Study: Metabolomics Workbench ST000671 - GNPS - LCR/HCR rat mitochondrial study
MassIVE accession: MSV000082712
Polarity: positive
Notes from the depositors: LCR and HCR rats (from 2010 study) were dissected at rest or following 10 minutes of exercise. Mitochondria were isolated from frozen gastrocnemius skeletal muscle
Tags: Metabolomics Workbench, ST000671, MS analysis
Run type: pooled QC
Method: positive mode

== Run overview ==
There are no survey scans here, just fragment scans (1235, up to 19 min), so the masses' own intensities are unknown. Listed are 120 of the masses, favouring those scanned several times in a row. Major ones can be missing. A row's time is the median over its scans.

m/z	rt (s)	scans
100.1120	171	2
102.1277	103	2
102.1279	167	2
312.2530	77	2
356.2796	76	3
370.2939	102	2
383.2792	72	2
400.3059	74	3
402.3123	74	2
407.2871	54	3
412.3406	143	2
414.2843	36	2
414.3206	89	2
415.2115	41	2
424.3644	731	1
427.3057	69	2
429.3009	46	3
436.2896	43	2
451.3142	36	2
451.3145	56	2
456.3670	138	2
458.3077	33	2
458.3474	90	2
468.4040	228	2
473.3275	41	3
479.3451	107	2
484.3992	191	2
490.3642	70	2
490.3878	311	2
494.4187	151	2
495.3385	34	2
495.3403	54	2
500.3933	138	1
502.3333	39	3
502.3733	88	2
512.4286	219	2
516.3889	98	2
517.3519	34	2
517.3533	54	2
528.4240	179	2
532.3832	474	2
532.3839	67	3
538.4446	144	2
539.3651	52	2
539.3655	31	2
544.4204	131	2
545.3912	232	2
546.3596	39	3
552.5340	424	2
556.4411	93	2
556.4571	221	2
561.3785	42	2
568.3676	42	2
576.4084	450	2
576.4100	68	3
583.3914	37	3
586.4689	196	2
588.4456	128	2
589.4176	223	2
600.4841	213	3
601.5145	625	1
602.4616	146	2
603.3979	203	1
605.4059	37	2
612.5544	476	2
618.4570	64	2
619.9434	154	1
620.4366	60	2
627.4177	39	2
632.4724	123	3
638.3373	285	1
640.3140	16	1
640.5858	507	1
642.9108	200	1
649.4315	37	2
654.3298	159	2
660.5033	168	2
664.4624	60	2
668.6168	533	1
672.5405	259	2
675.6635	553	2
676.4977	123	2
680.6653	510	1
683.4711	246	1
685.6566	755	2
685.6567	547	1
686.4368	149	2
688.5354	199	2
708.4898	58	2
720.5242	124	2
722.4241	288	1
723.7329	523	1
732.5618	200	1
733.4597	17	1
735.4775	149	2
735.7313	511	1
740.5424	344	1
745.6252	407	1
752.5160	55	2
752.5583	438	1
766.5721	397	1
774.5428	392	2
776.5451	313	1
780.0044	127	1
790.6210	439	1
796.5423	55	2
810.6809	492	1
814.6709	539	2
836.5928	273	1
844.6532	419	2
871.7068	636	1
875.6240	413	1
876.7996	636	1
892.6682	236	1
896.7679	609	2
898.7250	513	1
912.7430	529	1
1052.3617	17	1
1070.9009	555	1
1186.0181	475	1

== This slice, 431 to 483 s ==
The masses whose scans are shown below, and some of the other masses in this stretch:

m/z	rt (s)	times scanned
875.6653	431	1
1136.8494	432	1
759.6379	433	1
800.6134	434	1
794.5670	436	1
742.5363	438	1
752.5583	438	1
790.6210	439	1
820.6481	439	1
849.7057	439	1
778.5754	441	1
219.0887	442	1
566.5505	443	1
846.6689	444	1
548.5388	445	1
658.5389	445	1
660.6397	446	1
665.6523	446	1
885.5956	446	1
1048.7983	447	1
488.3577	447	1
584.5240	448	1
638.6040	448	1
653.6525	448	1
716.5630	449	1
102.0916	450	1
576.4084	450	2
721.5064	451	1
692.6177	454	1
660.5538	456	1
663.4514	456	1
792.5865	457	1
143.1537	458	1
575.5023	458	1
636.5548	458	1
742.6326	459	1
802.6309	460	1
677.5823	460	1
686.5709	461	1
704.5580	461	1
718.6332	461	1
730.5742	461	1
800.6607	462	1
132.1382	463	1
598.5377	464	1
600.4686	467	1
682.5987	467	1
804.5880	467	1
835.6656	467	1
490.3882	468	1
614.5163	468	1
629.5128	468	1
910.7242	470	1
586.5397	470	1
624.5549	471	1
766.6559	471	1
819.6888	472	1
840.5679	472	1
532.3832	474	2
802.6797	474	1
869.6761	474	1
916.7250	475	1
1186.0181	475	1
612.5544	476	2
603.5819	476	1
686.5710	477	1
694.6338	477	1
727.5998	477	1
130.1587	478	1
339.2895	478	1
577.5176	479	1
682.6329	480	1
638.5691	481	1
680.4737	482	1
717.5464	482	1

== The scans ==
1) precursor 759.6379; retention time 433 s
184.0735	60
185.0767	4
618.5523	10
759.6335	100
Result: SM 38:1;O2, C43H87N2O6P, [M+H]+; sphingomyelin by its class-specific fragments. Sum composition; the individual chains are not resolved.
Peak assignments: 184.0735 C5H15NO4P+ | 759.6335 C43H88N2O6P+ precursor

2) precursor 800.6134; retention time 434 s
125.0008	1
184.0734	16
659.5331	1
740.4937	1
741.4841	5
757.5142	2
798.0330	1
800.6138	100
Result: The ion is C45H87NO8P+. Class: Glycerophospholipids.
Peak assignments: 184.0734 C5H15NO4P+ | 800.6138 C45H87NO8P+ precursor

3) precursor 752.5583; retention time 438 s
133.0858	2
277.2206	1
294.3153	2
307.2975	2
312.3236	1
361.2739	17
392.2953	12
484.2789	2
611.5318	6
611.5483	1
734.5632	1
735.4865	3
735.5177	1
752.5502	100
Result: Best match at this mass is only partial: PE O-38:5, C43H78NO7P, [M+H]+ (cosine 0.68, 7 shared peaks). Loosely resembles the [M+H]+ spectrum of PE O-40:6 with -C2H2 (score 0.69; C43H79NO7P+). Candidate ion formulas, none certain: C41H80NNaO7P+ 0.15.

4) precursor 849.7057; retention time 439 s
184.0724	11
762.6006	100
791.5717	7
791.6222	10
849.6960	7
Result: The ion is C47H98N2O8P+.
Peak assignments: 762.6006 C42H85NO8P+ loss of C5H13N

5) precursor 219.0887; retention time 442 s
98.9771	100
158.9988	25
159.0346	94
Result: Reads as metal adduct ion.

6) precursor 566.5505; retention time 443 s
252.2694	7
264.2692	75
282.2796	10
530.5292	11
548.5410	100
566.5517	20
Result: The fragments point to ceramide: Cer 18:1;O2/18:0, C36H71NO3, [M+H]+. Double-bond positions are not determined.
Peak assignments: 252.2694 C17H34N+ | 264.2692 C18H34N+ | 282.2796 C18H36NO+ | 530.5292 C36H68NO+ loss of 2 H2O | 548.5410 C36H70NO2+ loss of H2O | 566.5517 C36H72NO3+ precursor

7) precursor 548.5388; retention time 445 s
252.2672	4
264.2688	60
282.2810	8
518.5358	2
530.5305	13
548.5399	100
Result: Elutes with scan 6, and the two masses fit one molecule, C36H71NO3, as [M+H]+ there and [M+H-H2O]+ here. The ion is then C36H70NO2+.
Peak assignments: 264.2688 C18H34N+ | 530.5305 C36H68NO+ loss of H2O | 548.5399 C36H70NO2+ precursor

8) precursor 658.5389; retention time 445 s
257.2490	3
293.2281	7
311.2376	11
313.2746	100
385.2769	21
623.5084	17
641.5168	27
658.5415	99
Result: Level 3: DG 16:0_22:6 | C41H68O5 | [M+NH4]+. Double-bond positions are not determined.
Peak assignments: 293.2281 C22H29+ | 311.2376 C22H31O+ | 313.2746 C19H37O3+ | 641.5168 C41H69O5+ loss of NH3 | 658.5415 C41H72NO5+ precursor

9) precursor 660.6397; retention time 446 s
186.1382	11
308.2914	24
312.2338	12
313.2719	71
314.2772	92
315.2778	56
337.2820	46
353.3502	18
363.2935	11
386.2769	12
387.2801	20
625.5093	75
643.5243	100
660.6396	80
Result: Unknown.

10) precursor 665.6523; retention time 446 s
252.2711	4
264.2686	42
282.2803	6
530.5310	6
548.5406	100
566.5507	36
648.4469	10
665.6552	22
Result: Likely the lipid Cer 42:2;O2 (C42H81NO3, [M+NH4]+).
Peak assignments: 264.2686 C18H34N+ | 282.2803 C18H36NO+ | 548.5406 C36H70NO2+ loss of C6H15NO | 566.5507 C36H72NO3+ loss of C6H13N | 665.6552 C42H85N2O3+ precursor

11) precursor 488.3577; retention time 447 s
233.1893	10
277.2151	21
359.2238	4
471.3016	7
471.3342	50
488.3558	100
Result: [M+NH4]+ of C26H46O7; best candidate, uncertain: CC(C)(C)CC(C)(C)c1ccc(OCCOCCOCCOCCOCCOCCO)cc1. A better scan would help confirm this.
Peak assignments: 233.1893 C16H25O+ | 471.3342 C26H47O7+ loss of NH3 | 488.3558 C26H50NO7+ precursor
Structure candidates for C26H46O7 [M+NH4]+, most likely first: CC(C)(C)CC(C)(C)c1ccc(OCCOCCOCCOCCOCCOCCO)cc1, p=0.68 | other, p=0.32

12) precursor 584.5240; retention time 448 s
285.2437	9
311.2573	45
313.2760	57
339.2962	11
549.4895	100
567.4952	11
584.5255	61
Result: The ion is C35H70NO5+. Class: Glycerolipids.
Peak assignments: 285.2437 C17H33O3+ | 311.2573 C19H35O3+ | 313.2760 C22H35N+• | 549.4895 C35H65O4+ loss of H2O + NH3 | 584.5255 C35H70NO5+ precursor

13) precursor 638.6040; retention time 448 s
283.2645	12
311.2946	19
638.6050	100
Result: The ion is C40H80NO4+.
Peak assignments: 283.2645 C18H35O2+ | 311.2946 C20H39O2+ | 638.6050 C40H80NO4+ precursor

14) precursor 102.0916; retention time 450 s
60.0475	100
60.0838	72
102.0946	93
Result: Tentative composition C5H12NO+.

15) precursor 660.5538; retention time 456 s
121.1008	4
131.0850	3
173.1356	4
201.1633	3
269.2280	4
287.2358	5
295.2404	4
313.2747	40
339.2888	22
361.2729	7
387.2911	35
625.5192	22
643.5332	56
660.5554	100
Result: Level 3: DG 38:5 | C41H70O5 | [M+NH4]+.
Peak assignments: 121.1008 C9H13+ | 131.0850 C10H11+ | 201.1633 C15H21+ | 269.2280 C20H29+ | 287.2358 C20H31O+ | 313.2747 C19H37O3+ | 339.2888 C21H39O3+ | 361.2729 C23H37O3+ | 387.2911 C25H39O3+ | 625.5192 C41H69O4+ loss of H2O + NH3 | 643.5332 C41H71O5+ loss of NH3 | 660.5554 C41H74NO5+ precursor

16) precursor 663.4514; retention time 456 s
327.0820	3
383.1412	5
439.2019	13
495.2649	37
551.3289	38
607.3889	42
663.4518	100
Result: Putatively Tris(2,4-di-tert-butylphenyl)phosphate (C42H63O4P, [M+H]+): CC(C)(C)c1ccc(OP(=O)(Oc2ccc(C(C)(C)C)cc2C(C)(C)C)Oc2ccc(C(C)(C)C)cc2C(C)(C)C)c(C(C)(C)C)c1. Class: Organic acids and derivatives / Organic phosphoric acids and derivatives.
Peak assignments: 383.1412 C22H24O4P+ | 439.2019 C26H32O4P+ | 495.2649 C30H40O4P+ loss of C12H24 | 551.3289 C34H48O4P+ loss of C8H16 | 607.3889 C38H56O4P+ loss of C4H8 | 663.4518 C42H64O4P+ precursor

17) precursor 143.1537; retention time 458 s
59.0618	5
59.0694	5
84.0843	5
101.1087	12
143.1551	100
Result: Tentative composition C8H19N2+. A better scan would help confirm this.

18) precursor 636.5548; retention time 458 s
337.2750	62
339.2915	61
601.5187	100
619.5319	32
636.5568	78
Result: The ion is C39H74NO5+. Class: Glycerolipids.
Peak assignments: 337.2750 C21H37O3+ | 601.5187 C39H69O4+ loss of H2O + NH3 | 619.5319 C39H71O5+ loss of NH3 | 636.5568 C39H74NO5+ precursor

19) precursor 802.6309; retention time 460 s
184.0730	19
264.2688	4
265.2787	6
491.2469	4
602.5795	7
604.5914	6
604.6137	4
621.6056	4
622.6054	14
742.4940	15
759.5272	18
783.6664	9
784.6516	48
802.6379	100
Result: Tentative composition C45H89NO8P+.

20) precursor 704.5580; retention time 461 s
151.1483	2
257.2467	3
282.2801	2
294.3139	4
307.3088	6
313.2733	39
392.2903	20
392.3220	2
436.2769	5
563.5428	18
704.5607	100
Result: The ion is C39H79NO7P+. Class: Glycerophospholipids. A better scan would help confirm this.
Peak assignments: 151.1483 C11H19+ | 257.2467 C16H33O2+ | 282.2801 C18H36NO+ | 313.2733 C19H37O3+ | 563.5428 C37H71O3+ loss of C2H8NO4P | 704.5607 C39H79NO7P+ precursor

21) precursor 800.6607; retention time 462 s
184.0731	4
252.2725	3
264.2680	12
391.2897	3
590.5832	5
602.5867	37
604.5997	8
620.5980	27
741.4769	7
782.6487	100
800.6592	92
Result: Ion C46H90NO9+, likely [M+H]+ of C46H89NO9; structure open. Class: Fatty Acyls.
Peak assignments: 264.2680 C18H34N+ | 602.5867 C40H76NO2+ loss of C6H14O7 | 620.5980 C40H78NO3+ loss of C6H12O6 | 782.6487 C46H88NO8+ loss of H2O | 800.6592 C46H90NO9+ precursor

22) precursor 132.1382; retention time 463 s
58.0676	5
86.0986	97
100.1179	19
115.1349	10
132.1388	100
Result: The ion is C7H18NO+. A better scan would help confirm this. Some main peaks are unassigned, so the spectrum may be mixed.

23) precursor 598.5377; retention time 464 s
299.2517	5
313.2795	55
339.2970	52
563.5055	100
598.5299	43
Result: Ion C36H72NO5+, likely [M+NH4]+ of C36H68O5; structure open.

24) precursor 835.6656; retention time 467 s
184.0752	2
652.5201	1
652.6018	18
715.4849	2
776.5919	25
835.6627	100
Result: [M+Na]+ of SM 42:2;O2, C47H93N2O6P.
Peak assignments: 184.0752 C12H10NO+ | 776.5919 C44H84NNaO6P+ loss of C3H9N | 835.6627 C47H93N2NaO6P+ precursor

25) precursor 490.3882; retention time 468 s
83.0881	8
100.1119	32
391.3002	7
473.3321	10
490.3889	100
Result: Tentative composition C30H52NO4+.
Peak assignments: 100.1119 C6H14N+ | 391.3002 C28H39O+ | 490.3889 C30H52NO4+ precursor

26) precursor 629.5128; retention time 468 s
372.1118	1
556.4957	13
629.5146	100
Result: Tentative composition C38H70NaO5+. This ion alone may not settle the call.

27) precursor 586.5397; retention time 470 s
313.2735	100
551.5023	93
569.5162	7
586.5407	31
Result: Lipid: DG 16:0_16:0 (C35H68O5, [M+NH4]+).
Peak assignments: 313.2735 C19H37O3+ | 551.5023 C35H67O4+ loss of H2O + NH3 | 569.5162 C35H69O5+ loss of NH3 | 586.5407 C35H72NO5+ precursor

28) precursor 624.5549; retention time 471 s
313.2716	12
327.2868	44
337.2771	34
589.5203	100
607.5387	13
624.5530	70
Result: Tentative composition C38H74NO5+. Class: Glycerolipids. A better scan would help confirm this.
Peak assignments: 337.2771 C24H35N+• | 589.5203 C38H69O4+ loss of H2O + NH3 | 624.5530 C38H74NO5+ precursor

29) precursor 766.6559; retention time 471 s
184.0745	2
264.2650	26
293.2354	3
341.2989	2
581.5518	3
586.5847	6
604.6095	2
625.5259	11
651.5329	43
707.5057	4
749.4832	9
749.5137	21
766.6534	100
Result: The ion is C46H88NO7+. A better scan would help confirm this.

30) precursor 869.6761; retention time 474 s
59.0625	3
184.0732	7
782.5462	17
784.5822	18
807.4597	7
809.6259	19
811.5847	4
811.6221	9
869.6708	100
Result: Tentative composition C49H94N2O8P+. This ion alone may not settle the call.
Peak assignments: 184.0732 C5H15NO4P+ | 784.5822 C44H83NO8P+ loss of C5H11N | 809.6259 C47H88NO7P+• | 811.6221 C47H88O8P+ loss of C2H6N2 | 869.6708 C49H94N2O8P+ precursor

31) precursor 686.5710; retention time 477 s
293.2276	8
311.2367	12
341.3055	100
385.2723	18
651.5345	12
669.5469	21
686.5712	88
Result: Lipid: DG 18:0_22:6 (C43H72O5, [M+NH4]+).
Peak assignments: 293.2276 C22H29+ | 311.2367 C22H31O+ | 341.3055 C21H41O3+ | 385.2723 C25H37O3+ | 651.5345 C43H71O4+ loss of H2O + NH3 | 669.5469 C43H73O5+ loss of NH3 | 686.5712 C43H76NO5+ precursor

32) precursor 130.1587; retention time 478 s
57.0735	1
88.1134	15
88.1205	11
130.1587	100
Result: The ion is C8H20N+.

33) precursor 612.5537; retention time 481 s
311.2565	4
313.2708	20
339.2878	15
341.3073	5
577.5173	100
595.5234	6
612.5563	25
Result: Ion C37H74NO5+, likely [M+NH4]+ of C37H70O5; structure open. Class: Glycerolipids. A better scan would help confirm this.
Peak assignments: 577.5173 C37H69O4+ loss of H2O + NH3 | 612.5563 C37H74NO5+ precursor

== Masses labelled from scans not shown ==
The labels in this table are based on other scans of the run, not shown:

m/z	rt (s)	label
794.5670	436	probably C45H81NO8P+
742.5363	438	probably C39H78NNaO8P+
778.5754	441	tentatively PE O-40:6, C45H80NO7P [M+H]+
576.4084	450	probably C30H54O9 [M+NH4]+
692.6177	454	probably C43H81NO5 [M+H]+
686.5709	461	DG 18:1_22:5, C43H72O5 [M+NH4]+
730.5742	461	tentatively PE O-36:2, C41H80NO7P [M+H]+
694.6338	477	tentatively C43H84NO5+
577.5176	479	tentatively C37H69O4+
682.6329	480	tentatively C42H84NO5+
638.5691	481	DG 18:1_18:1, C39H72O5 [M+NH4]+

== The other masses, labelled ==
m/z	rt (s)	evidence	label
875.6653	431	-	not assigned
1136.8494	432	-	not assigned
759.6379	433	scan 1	SM 38:1;O2, C43H87N2O6P [M+H]+
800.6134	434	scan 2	C45H87NO8P+
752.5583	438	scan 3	not assigned
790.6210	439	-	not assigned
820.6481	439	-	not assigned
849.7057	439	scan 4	C47H98N2O8P+
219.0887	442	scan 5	probably a metal adduct ion
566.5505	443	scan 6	Cer 18:1;O2/18:0, C36H71NO3 [M+H]+
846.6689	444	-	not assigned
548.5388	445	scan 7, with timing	probably [M+H-H2O]+ of the molecule that gives 566.5505 (Cer 18:1;O2/18:0)
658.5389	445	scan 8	DG 16:0_22:6, C41H68O5 [M+NH4]+
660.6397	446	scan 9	not assigned
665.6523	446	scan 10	likely Cer 42:2;O2, C42H81NO3 [M+NH4]+
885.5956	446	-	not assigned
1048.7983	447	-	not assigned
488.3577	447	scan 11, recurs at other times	tentatively CC(C)(C)CC(C)(C)c1ccc(OCCOCCOCCOCCOCCOCCO)cc1, C26H46O7 [M+NH4]+, usually a lab contaminant (perhaps background, or a peak's tail)
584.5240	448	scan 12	C35H70NO5+
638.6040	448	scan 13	C40H80NO4+
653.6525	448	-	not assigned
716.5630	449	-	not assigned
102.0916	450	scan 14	tentatively C5H12NO+
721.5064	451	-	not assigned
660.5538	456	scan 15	DG 38:5, C41H70O5 [M+NH4]+
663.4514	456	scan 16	putatively Tris(2,4-di-tert-butylphenyl)phosphate, C42H63O4P [M+H]+, usually a lab contaminant
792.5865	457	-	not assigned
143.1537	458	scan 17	tentatively C8H19N2+
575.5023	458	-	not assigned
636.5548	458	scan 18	C39H74NO5+
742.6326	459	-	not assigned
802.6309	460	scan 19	tentatively C45H89NO8P+
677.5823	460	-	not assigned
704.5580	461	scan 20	probably C39H79NO7P+
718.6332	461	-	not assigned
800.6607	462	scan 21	probably C46H89NO9 [M+H]+
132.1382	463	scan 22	probably C7H18NO+ (the spectrum may be mixed)
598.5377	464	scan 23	probably C36H68O5 [M+NH4]+
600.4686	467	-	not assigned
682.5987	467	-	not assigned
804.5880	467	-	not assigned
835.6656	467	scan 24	SM 42:2;O2, C47H93N2O6P [M+Na]+
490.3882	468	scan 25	tentatively C30H52NO4+
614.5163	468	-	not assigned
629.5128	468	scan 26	tentatively C38H70NaO5+
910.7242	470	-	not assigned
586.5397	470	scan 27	DG 16:0_16:0, C35H68O5 [M+NH4]+
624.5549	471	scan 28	tentatively C38H74NO5+
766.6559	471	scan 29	probably C46H88NO7+
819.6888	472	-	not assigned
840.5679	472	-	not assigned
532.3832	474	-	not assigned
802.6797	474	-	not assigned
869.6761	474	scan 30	tentatively C49H94N2O8P+
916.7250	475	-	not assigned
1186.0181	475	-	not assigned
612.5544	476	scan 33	probably C37H70O5 [M+NH4]+
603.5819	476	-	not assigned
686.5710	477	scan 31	DG 18:0_22:6, C43H72O5 [M+NH4]+
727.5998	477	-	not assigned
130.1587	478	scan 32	probably C8H20N+
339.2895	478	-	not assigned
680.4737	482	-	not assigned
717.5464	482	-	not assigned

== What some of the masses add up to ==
- At 443 s, 2 masses probably come from one molecule, Cer 18:1;O2/18:0 (C36H71NO3): 566.5505 [M+H]+ and 548.5388 [M+H-H2O]+.